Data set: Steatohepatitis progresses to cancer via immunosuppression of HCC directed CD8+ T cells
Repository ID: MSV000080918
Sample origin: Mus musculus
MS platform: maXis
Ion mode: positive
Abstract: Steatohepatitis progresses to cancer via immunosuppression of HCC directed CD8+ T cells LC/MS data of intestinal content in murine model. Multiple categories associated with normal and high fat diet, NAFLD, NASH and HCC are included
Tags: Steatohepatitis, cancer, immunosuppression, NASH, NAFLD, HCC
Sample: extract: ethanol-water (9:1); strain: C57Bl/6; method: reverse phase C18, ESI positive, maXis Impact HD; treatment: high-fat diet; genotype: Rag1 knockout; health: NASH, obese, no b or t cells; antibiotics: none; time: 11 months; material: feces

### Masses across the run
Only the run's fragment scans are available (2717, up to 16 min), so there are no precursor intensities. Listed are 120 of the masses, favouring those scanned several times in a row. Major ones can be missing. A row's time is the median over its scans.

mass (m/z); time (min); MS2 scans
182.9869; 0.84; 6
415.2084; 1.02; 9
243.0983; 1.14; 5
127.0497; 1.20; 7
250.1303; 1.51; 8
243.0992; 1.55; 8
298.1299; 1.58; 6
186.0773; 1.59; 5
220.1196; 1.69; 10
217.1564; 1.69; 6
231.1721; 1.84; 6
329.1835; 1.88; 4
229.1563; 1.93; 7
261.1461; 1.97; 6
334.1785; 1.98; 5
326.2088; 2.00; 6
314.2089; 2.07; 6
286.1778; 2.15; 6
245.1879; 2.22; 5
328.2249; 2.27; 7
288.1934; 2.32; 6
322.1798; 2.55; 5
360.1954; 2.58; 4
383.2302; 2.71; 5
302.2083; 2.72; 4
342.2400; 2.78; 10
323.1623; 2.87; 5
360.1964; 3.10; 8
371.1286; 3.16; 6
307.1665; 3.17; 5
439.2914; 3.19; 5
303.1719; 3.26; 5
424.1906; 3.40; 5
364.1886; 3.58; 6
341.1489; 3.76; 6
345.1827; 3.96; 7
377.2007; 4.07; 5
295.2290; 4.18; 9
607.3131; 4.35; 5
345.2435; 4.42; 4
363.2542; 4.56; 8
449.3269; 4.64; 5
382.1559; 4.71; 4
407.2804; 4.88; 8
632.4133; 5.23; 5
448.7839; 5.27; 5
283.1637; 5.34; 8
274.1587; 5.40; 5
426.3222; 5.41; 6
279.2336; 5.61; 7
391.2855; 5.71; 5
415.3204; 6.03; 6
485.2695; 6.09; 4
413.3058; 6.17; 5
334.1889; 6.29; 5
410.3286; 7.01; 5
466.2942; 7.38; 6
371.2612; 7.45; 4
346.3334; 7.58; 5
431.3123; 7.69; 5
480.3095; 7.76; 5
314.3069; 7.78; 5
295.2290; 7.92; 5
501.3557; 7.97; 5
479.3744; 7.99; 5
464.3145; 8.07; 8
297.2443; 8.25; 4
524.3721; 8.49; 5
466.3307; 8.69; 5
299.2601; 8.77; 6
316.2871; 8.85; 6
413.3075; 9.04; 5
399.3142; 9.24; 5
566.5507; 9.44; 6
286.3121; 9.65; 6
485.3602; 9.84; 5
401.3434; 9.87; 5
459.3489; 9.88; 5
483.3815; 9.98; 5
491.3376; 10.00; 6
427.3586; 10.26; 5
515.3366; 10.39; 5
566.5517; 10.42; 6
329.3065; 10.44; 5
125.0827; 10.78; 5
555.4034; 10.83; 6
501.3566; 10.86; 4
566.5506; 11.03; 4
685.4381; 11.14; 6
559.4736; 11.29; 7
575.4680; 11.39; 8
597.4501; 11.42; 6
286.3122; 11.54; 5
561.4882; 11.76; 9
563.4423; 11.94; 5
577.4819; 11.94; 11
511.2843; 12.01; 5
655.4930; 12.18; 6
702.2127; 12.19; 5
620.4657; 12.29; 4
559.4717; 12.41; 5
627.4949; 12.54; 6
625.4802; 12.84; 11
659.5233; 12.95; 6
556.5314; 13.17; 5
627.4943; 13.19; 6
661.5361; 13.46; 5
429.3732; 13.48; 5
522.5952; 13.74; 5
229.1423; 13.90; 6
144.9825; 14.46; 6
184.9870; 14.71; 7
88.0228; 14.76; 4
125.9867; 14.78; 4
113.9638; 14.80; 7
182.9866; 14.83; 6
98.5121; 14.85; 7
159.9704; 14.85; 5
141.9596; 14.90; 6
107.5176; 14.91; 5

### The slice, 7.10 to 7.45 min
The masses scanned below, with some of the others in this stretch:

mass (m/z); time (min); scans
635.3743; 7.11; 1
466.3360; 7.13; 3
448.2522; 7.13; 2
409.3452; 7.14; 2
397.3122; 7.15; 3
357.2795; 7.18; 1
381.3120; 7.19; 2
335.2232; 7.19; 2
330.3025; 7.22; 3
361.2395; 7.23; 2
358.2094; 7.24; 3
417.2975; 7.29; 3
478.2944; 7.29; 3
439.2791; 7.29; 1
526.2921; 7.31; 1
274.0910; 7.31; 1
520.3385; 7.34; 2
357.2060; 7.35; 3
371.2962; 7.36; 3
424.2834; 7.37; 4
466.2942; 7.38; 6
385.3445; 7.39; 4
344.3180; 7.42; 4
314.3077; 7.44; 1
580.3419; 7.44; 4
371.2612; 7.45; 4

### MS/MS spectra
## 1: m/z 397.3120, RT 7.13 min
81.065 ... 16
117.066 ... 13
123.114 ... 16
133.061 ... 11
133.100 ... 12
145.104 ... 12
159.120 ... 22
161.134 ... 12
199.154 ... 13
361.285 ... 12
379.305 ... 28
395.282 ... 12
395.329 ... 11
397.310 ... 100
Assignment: Tentative composition C27H41O2+. A better scan would help confirm this.

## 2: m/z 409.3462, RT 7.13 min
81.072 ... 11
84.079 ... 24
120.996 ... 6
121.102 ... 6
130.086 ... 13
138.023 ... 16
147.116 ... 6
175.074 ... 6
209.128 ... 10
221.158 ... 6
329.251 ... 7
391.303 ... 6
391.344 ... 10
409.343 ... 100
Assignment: Tentative composition C24H45N2O3+. A better scan would help confirm this.

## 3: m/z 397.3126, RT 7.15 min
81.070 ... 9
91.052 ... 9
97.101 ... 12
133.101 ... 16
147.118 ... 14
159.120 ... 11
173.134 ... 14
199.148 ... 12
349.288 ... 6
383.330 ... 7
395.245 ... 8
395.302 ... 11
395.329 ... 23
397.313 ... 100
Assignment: Composition C27H41O2+; not identified further. A better scan would help confirm this.

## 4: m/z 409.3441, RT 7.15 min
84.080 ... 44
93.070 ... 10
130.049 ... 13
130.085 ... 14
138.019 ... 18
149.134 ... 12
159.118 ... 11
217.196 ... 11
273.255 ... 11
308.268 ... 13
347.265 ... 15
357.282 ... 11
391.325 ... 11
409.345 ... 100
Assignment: Tentatively the lipid FA 18:2 amide of lysine (C24H44N2O3, [M+H]+). A better scan would help confirm this.
Peak assignments:
409.345: C24H45N2O3+ precursor
217.196: C16H25+ loss of C8H20N2O3
159.118: C12H15+
149.134: C11H17+
138.019: C6H4NO3+
130.085: C6H12NO2+
130.049: C5H8NO3+
93.070: C7H9+
84.080: C5H10N+

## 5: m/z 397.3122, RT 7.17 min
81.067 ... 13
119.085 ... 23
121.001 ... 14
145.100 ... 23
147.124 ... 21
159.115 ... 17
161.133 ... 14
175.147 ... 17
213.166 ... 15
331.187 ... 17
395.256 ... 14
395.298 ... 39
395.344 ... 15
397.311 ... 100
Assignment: Tentative composition C27H41O2+. A better scan would help confirm this.

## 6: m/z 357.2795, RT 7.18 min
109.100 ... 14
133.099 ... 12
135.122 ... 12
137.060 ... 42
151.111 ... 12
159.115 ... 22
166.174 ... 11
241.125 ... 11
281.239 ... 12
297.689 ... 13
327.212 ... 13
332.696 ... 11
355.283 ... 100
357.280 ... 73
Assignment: Tentative composition C24H37O2+. A better scan would help confirm this.

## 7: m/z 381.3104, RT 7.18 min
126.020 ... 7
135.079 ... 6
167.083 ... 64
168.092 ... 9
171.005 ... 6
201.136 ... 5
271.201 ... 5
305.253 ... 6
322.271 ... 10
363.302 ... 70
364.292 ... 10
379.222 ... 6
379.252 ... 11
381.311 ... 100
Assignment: Losses from the precursor: H2O to 363.302. Formula candidates: C22H41N2O3+, score 0.92. If right, neutral C22H40N2O3, [M+H]+. Under C22H41N2O3+: peaks explained: 363.302 C22H39N2O2+, 322.271 C20H36NO2+, 271.201 C14H27N2O3+, 167.083 C8H11N2O2+, 126.020 C5H4NO3+. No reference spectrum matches.

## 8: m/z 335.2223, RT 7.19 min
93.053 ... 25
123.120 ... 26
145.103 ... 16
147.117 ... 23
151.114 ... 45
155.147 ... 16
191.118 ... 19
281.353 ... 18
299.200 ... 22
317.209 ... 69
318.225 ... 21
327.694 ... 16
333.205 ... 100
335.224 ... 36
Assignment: Composition C20H31O4+; not identified further. Some main peaks are unassigned, so the spectrum may be mixed.

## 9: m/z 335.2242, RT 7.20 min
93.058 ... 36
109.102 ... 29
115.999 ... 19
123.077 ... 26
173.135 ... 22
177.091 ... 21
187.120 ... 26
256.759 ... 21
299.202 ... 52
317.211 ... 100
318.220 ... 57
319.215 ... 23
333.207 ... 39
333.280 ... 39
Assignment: Tentative composition C20H31O4+. Some main peaks are unassigned, so the spectrum may be mixed.

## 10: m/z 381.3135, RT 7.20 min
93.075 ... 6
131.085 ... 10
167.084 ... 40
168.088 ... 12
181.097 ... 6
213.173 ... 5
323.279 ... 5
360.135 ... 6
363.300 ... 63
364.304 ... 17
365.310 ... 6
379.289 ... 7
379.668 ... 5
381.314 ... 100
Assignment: Losses from the precursor: H2O to 363.300. Formula candidates: C22H41N2O3+, score 0.32. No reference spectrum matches.

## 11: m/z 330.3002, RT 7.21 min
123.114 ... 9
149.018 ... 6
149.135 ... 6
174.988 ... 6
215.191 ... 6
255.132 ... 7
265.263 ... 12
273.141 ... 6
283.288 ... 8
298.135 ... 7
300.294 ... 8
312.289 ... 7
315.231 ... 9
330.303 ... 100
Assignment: Tentative composition C19H40NO3+.

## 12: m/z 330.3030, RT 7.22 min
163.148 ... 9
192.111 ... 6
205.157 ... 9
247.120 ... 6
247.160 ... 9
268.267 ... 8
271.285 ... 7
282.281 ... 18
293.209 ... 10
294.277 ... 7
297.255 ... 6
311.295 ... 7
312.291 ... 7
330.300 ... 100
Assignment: Tentative composition C19H40NO3+. A better scan would help confirm this.

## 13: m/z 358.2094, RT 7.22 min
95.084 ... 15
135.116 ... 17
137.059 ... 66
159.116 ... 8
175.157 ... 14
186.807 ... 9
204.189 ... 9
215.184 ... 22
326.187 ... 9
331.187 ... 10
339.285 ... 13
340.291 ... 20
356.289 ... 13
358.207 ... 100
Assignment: No formula scored well. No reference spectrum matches.

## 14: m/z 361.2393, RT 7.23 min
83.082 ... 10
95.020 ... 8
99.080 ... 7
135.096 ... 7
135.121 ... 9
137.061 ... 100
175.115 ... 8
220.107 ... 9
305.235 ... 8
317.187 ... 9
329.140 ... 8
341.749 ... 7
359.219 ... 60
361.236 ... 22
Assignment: Tentative composition C22H33O4+.
Peak assignments:
361.236: C22H33O4+ precursor
137.061: C8H9O2+
99.080: C6H11O+

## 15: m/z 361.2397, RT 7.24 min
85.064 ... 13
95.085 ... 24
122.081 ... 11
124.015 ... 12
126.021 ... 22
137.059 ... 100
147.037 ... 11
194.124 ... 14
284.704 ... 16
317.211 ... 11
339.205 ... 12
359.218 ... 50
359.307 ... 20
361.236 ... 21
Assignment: Tentative composition C22H33O4+. Some main peaks are unassigned, so the spectrum may be mixed.

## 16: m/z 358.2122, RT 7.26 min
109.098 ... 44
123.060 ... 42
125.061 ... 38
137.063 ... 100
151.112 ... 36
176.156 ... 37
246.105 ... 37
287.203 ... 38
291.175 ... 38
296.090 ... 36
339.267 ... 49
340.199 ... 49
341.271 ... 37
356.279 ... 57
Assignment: Losses from the precursor: H2O to 340.199. No formula scored well. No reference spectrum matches.

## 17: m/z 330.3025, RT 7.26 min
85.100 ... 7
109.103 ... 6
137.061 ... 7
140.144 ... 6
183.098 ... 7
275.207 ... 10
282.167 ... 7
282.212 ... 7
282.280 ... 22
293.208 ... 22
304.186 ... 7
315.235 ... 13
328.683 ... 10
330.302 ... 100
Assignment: Tentative composition C19H40NO3+. A better scan would help confirm this.

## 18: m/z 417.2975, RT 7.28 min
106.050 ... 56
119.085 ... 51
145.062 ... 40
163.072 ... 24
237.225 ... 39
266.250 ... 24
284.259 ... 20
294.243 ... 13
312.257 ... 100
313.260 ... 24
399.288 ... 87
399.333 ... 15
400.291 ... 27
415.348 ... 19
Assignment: C21H41N2O6+; most likely C21H40N2O6 as [M+H]+. No structure assigned. Class: Carboxylic acids and derivatives.
Peak assignments:
399.288: C21H39N2O5+ loss of H2O
294.243: C18H32NO2+ loss of C3H9NO4
284.259: C17H34NO2+ loss of C4H7NO4
266.250: C17H32NO+ loss of C4H9NO5
163.072: C5H11N2O4+
145.062: C5H9N2O3+
119.085: C9H11+
106.050: C3H8NO3+
Possible structures for C21H40N2O6 [M+H]+ (probability):
CCCCCCCCCCCCCC(O)CC(=O)NCC(=O)NC(CO)C(=O)O (in silico), p=0.20
CC(C)CCCCCCCCCCC(O)CC(=O)NCC(=O)NC(CO)C(=O)O (in silico), p=0.04
other, p=0.76

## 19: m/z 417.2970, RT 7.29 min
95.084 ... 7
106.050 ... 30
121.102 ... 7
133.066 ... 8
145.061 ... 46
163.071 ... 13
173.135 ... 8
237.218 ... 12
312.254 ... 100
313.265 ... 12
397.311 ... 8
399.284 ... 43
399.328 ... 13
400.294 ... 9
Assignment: Tentative composition C21H41N2O6+.
Peak assignments:
399.284: C21H39N2O5+ loss of H2O
312.254: C18H34NO3+ loss of C3H7NO3
163.071: C5H11N2O4+
145.061: C5H9N2O3+
133.066: C9H9O+
121.102: C9H13+
106.050: C3H8NO3+
95.084: C7H11+

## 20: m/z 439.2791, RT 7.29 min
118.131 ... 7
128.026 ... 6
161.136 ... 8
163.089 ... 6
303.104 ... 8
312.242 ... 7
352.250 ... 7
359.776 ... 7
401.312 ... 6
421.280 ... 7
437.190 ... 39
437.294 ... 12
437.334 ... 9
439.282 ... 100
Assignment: Elutes with scan 18, and the two masses fit one molecule, C21H40N2O6, as [M+H]+ there and [M+Na]+ here. That would make the ion C21H40N2NaO6+.

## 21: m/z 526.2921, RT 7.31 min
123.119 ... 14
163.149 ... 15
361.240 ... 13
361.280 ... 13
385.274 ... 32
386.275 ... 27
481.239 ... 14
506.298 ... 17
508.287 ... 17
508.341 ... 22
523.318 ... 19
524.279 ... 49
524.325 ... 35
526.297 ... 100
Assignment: Composition C27H45NO7P+; not identified further. A better scan would help confirm this.

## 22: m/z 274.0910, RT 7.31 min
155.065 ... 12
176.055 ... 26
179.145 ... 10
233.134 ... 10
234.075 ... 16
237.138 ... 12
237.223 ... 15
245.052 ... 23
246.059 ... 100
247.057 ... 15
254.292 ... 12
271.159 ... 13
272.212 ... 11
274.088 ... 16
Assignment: Losses from the precursor: C2H4 to 246.059. Formula candidates: C11H16NO7+, score 0.13. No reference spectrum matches.

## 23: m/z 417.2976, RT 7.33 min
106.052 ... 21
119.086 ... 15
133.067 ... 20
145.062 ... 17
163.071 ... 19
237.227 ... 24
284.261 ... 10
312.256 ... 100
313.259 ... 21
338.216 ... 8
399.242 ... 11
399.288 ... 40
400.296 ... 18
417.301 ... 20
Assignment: C21H41N2O6+; most likely C21H40N2O6 as [M+H]+. No structure assigned. Class: Carboxylic acids and derivatives. A better scan would help confirm this.
Peak assignments:
399.288: C21H39N2O5+ loss of H2O
312.256: C18H34NO3+ loss of C3H7NO3
284.261: C17H34NO2+ loss of C4H7NO4
163.071: C5H11N2O4+
145.062: C5H9N2O3+
119.086: C9H11+
Possible structures for C21H40N2O6 [M+H]+ (probability):
CCCCCCCCCCCCCC(O)CC(=O)NCC(=O)NC(CO)C(=O)O (in silico), p=0.18
CC(C)CCCCCCCCCCC(O)CC(=O)NCC(=O)NC(CO)C(=O)O (in silico), p=0.03
other, p=0.79

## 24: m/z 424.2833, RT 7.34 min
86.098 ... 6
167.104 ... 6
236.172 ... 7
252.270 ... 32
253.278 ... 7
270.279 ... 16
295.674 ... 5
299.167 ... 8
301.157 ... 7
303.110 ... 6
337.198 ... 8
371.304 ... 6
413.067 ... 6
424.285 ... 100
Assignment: Tentative composition C20H43NO6P+. A better scan would help confirm this.

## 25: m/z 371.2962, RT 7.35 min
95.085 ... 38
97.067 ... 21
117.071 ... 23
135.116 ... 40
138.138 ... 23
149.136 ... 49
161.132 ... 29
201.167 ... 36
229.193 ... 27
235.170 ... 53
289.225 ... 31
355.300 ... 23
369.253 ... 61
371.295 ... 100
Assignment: Tentative composition C25H39O2+. A better scan would help confirm this.

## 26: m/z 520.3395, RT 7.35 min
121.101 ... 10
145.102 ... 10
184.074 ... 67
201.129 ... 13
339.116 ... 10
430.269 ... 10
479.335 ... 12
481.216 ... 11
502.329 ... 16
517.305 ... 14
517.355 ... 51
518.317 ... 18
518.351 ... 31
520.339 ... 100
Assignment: Tentatively the lipid LPC 18:2 (C26H50NO7P, [M+H]+).

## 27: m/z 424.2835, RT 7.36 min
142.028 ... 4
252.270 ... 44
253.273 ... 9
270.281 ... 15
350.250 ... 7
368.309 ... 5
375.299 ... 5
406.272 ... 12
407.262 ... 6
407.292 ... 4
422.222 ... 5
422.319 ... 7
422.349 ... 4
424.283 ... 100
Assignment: Tentative composition C20H43NO6P+. A better scan would help confirm this.
Peak assignments:
424.283: C20H43NO6P+ precursor
406.272: C20H41NO5P+ loss of H2O
270.281: C17H36NO+ loss of C3H7O5P
252.270: C17H34N+ loss of C3H9O6P

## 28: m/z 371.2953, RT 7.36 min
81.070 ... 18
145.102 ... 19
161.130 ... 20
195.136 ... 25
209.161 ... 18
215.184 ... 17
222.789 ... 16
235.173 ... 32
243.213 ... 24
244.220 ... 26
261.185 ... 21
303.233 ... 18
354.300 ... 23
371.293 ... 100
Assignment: Tentative composition C25H39O2+. A better scan would help confirm this.

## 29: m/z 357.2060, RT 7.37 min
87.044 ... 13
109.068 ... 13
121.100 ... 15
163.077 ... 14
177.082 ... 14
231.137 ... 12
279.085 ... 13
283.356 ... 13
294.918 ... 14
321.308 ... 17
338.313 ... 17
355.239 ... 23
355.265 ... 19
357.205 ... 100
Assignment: Tentative composition C20H30NaO4+. This ion alone may not settle the call.

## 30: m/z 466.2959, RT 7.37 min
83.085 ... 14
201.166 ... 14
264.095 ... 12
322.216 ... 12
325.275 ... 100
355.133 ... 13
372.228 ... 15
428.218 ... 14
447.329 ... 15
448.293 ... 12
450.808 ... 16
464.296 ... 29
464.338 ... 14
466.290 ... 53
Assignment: Tentatively the lipid LPE 17:1 (C22H44NO7P, [M+H]+). A better scan would help confirm this.
Peak assignments:
466.290: C22H45NO7P+ precursor
372.228: C19H35NO4P+
325.275: C20H37O3+ loss of C2H8NO4P
322.216: C15H33NO4P+ loss of C7H12O3
201.166: C15H21+
83.085: C6H11+

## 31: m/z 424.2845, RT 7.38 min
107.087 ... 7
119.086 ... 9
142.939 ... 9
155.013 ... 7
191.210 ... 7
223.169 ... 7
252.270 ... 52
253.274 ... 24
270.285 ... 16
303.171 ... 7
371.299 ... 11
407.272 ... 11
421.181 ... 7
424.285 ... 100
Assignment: Tentative composition C20H43NO6P+. A better scan would help confirm this.

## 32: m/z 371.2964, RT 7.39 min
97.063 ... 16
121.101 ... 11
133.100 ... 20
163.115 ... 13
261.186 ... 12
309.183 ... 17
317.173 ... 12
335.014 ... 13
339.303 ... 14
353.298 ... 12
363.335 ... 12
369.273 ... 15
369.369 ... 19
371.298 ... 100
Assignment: Tentative composition C25H39O2+. A better scan would help confirm this.

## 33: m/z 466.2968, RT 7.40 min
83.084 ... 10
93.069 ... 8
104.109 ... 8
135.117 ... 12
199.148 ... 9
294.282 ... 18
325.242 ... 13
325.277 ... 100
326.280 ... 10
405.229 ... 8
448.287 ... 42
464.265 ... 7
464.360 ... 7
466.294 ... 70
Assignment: Likely the lipid LPE 17:1 (C22H44NO7P, [M+H]+).
Peak assignments:
466.294: C22H45NO7P+ precursor
448.287: C22H43NO6P+ loss of H2O
325.277: C20H37O3+ loss of C2H8NO4P
294.282: C19H36NO+ loss of C3H9O6P
199.148: C15H19+
135.117: C10H15+
104.109: C5H14NO+
93.069: C7H9+
83.084: C6H11+

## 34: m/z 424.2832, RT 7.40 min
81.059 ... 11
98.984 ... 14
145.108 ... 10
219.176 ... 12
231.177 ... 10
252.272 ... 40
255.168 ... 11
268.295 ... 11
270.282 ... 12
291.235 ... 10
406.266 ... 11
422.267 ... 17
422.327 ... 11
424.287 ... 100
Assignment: Tentative composition C20H43NO6P+. A better scan would help confirm this.

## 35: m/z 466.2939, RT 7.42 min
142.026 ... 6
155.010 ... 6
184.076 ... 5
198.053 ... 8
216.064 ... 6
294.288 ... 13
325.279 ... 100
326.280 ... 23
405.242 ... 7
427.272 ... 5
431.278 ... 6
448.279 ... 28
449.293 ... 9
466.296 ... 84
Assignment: Composition C22H45NO7P+; not identified further.

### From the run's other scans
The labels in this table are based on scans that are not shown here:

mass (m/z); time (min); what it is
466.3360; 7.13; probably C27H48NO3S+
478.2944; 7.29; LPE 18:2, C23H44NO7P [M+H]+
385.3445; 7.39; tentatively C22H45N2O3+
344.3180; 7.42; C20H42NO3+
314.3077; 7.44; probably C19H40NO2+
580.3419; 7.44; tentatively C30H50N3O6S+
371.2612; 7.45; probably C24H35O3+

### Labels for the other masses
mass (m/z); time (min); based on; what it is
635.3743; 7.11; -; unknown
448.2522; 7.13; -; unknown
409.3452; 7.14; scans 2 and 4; tentatively FA 18:2 amide of lysine, C24H44N2O3 [M+H]+
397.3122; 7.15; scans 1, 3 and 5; tentatively C27H41O2+
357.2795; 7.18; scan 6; tentatively C24H37O2+
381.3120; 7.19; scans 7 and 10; unknown
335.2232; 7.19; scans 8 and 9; probably C20H31O4+ (the spectrum may be mixed)
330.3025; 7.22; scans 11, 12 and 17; tentatively C19H40NO3+
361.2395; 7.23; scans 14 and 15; tentatively C22H33O4+
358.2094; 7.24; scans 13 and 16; unknown
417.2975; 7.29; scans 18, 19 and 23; probably C21H40N2O6 [M+H]+
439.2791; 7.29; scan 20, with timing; probably [M+Na]+ of the molecule that gives 417.2975 (C21H40N2O6)
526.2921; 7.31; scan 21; probably C27H45NO7P+
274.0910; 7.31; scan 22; unknown
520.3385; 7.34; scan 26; tentatively LPC 18:2, C26H50NO7P [M+H]+
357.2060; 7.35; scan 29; tentatively C20H30NaO4+
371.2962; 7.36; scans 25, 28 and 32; tentatively C25H39O2+
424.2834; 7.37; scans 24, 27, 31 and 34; tentatively C20H43NO6P+
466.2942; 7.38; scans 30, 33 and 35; likely LPE 17:1, C22H44NO7P [M+H]+, often an added standard

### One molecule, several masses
- At 7.29 min, 2 masses probably come from one molecule, C21H40N2O6: 417.2975 [M+H]+ and 439.2791 [M+Na]+.